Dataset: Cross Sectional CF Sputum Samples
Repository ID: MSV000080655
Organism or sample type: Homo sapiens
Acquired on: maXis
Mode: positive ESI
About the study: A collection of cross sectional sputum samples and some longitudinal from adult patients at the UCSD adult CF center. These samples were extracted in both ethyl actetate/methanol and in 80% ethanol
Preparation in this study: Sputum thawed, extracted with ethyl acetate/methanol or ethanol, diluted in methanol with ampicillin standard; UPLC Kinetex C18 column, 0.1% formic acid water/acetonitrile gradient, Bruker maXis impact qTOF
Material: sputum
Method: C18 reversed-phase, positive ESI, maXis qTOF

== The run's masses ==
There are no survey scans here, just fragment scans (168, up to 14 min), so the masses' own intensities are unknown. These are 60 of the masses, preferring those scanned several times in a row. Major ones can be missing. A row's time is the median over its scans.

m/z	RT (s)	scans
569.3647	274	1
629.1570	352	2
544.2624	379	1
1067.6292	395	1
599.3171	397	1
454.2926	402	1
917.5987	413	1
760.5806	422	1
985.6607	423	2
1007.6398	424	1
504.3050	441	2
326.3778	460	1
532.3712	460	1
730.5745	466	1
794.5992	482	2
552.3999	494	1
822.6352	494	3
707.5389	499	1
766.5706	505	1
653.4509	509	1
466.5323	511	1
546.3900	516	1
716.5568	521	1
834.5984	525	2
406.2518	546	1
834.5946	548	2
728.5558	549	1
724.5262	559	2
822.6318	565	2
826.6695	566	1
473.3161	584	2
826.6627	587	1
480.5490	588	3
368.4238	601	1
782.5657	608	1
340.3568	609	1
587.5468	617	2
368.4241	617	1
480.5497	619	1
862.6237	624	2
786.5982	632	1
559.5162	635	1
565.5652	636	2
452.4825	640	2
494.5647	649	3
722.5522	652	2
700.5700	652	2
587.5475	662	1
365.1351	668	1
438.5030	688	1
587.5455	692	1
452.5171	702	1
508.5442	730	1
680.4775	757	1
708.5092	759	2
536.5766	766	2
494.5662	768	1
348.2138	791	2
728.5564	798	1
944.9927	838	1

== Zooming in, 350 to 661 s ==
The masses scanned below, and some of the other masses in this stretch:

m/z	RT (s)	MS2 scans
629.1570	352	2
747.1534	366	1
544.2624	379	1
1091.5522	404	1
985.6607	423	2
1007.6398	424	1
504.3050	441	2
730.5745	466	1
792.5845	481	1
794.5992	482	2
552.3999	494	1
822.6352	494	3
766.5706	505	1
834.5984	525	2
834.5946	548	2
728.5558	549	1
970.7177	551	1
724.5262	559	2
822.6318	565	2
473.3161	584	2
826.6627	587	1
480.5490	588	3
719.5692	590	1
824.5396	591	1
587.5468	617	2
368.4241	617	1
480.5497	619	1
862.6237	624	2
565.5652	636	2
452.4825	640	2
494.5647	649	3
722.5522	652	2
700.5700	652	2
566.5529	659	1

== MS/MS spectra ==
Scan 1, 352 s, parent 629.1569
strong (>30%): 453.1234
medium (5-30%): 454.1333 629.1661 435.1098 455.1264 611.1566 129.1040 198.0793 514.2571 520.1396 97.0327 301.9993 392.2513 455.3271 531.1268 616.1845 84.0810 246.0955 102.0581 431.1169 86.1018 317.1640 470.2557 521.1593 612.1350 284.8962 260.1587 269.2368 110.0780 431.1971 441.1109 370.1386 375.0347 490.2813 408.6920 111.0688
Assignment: Losses from the precursor: C6H8O6 to 453.1234. Fragments with one fitting formula: 84.0810 C5H10N+.

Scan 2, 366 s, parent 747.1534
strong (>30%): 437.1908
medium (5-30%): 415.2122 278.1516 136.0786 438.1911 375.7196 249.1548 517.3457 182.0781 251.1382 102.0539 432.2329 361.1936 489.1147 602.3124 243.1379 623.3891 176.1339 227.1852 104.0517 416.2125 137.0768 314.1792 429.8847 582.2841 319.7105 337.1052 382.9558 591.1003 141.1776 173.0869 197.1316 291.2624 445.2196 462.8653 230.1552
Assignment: Fragments with one fitting formula: 102.0539 C4H8NO2+.

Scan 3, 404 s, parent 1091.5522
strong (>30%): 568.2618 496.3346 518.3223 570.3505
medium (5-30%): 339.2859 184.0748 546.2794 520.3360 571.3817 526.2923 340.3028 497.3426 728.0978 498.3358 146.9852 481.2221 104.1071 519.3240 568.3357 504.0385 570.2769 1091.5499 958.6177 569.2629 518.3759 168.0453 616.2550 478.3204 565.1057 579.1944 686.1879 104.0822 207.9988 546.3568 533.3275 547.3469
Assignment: Fragments with one fitting formula: 104.1071 C5H14NO+, 104.0822 C3H10N3O+. Commonly read as 104.1071 (choline), though other structures fit.

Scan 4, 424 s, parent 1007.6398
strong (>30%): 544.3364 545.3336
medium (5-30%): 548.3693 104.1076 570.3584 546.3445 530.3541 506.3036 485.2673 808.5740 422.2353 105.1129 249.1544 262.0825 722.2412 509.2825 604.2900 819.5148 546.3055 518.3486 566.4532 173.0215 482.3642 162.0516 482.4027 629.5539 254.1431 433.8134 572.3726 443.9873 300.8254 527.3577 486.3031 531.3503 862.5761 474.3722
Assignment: Fragments with one fitting formula: 105.1129 C3H13N4+, 104.1076 C5H14NO+. Commonly read as 104.1076 (choline), though other structures fit.

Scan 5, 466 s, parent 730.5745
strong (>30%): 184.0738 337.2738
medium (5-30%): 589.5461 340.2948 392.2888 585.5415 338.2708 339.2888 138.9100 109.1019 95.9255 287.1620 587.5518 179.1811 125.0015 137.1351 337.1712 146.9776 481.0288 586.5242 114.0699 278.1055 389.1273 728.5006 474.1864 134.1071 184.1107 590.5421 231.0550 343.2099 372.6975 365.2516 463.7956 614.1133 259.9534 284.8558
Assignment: Ion formula probably C41H81NO7P+.
Peak formulas, by exact mass:
109.1019 C8H13+
287.1620 C11H28O6P+
337.2738 C21H37O3+
338.2708 C20H36NO3+
339.2888 C21H39O3+
587.5518 C36H76O3P+

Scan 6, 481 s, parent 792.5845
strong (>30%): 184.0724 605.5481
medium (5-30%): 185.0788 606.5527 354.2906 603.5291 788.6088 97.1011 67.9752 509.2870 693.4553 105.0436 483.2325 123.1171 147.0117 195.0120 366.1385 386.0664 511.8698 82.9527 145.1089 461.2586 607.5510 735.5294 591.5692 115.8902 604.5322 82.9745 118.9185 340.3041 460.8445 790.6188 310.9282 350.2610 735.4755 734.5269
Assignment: [M+H]+ of PC O-38:6, C46H82NO7P (rule-based lipid annotation).
Peak formulas, by exact mass:
97.1011 C7H13+
123.1171 C9H15+
591.5692 C39H75O3+
604.5322 C38H70NO4+
605.5481 C39H73O4+
735.5294 C43H76O7P+ (C3H7N lost)

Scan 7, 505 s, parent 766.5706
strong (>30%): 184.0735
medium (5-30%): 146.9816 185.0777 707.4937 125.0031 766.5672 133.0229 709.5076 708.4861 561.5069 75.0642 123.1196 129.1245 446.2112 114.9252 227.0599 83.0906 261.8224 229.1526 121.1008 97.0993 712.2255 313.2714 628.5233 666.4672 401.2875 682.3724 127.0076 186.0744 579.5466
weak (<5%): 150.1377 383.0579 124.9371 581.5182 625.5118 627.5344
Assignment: Composition C44H81NO7P+; not identified further. Likely class: Glycerophospholipids.
Peak formulas, by exact mass:
121.1008 C9H13+
313.2714 C19H37O3+
579.5466 C41H71O+
627.5344 C41H71O4+
766.5672 C44H81NO7P+ precursor

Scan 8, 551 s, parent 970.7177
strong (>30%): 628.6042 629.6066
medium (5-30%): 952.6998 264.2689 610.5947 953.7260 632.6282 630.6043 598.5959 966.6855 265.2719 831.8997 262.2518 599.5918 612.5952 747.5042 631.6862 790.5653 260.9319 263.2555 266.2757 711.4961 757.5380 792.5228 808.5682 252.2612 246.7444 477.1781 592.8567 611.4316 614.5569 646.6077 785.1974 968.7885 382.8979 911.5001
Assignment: Ion C54H100NO13+, likely [M+H]+ of C54H99NO13; structure open. Likely class: Sphingolipids.
Peak formulas, by exact mass:
262.2518 C18H32N+
264.2689 C18H34N+
598.5959 C41H76NO+
610.5947 C42H76NO+
612.5952 C38H78NO4+
628.6042 C42H78NO2+
630.6043 C38H80NO5+
632.6282 C46H80+•
790.5653 C42H80NO12+

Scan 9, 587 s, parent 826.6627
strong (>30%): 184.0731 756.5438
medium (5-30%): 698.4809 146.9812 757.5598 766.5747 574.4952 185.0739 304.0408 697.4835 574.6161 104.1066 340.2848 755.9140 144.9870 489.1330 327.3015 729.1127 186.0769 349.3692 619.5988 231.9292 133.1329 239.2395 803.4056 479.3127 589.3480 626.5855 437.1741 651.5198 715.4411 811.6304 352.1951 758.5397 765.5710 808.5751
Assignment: Ion formula probably C48H93NO7P+. A better scan would help confirm this.
Peak formulas, by exact mass:
104.1066 C5H14NO+
340.2848 C20H38NO3+
479.3127 C24H48O7P+
574.4952 C33H69NO4P+
619.5988 C41H79O3+
626.5855 C42H76NO2+

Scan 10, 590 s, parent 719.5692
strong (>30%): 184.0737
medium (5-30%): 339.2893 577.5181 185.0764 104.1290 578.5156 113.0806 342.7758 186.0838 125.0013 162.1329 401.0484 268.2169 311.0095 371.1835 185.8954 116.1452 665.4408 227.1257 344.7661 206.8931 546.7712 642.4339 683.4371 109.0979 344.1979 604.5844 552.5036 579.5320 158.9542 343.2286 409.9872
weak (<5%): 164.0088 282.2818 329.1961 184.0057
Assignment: Likely the lipid SM 34:1;O3 (C39H79N2O7P, [M+H]+).
Peak formulas, by exact mass:
339.2893 C21H39O3+
344.1979 C17H31NO4P+
578.5156 C36H68NO4+
579.5320 C37H71O4+

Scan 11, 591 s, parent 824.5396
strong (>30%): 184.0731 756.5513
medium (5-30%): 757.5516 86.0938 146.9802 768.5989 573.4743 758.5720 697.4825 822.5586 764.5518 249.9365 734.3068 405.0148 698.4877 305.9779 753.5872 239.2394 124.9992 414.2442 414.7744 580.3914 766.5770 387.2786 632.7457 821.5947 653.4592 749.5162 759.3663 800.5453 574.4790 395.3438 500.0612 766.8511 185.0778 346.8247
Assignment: Ion formula probably C45H79NO10P+.
Peak formulas, by exact mass:
124.9992 C2H6O4P+
146.9802 C3HNO6+•
414.2442 C28H32NO2+
573.4743 C33H65O7+
697.4825 C39H70O8P+

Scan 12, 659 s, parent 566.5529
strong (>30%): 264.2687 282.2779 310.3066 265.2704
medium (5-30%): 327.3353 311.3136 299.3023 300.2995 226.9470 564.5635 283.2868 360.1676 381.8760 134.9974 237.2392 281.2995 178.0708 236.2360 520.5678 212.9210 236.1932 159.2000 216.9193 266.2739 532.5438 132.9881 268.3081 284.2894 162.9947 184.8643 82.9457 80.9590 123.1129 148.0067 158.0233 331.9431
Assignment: [M+H]+ of Cer 18:1;O2/18:0, C36H71NO3 (rule-based lipid annotation). Double-bond positions are not determined.
Peak formulas, by exact mass:
236.2360 C16H30N+
264.2687 C18H34N+
282.2779 C18H36NO+

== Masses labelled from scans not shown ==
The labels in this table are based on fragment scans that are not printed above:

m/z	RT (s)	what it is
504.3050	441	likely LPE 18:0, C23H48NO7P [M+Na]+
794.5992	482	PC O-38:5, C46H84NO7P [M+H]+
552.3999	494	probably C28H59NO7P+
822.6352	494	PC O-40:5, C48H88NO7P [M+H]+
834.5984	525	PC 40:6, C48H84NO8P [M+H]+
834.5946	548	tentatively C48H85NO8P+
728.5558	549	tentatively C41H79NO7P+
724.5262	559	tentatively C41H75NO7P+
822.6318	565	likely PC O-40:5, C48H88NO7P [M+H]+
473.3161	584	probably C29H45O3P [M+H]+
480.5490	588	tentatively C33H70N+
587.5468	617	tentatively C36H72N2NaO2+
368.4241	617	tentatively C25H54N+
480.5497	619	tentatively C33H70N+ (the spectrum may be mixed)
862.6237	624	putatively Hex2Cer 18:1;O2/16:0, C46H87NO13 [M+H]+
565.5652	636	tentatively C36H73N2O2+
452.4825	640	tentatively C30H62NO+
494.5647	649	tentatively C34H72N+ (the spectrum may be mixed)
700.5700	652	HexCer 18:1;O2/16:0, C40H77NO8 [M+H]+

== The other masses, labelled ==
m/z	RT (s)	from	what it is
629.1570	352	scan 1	unlabelled
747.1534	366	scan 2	unlabelled
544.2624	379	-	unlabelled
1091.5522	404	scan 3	unlabelled
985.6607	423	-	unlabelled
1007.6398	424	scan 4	unlabelled
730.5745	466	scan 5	tentatively C41H81NO7P+
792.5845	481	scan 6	PC O-38:6, C46H82NO7P [M+H]+
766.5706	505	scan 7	C44H81NO7P+
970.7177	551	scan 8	probably C54H99NO13 [M+H]+
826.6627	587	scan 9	tentatively C48H93NO7P+
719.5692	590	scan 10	likely SM 34:1;O3, C39H79N2O7P [M+H]+
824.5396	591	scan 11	tentatively C45H79NO10P+
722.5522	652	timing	probably [M+Na]+ of the molecule that gives 700.5700 (HexCer 18:1;O2/16:0)
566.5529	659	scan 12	Cer 18:1;O2/18:0, C36H71NO3 [M+H]+

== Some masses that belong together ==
- At 652 s, 2 masses probably come from one molecule, HexCer 18:1;O2/16:0 (C40H77NO8): 700.5700 [M+H]+ and 722.5522 [M+Na]+.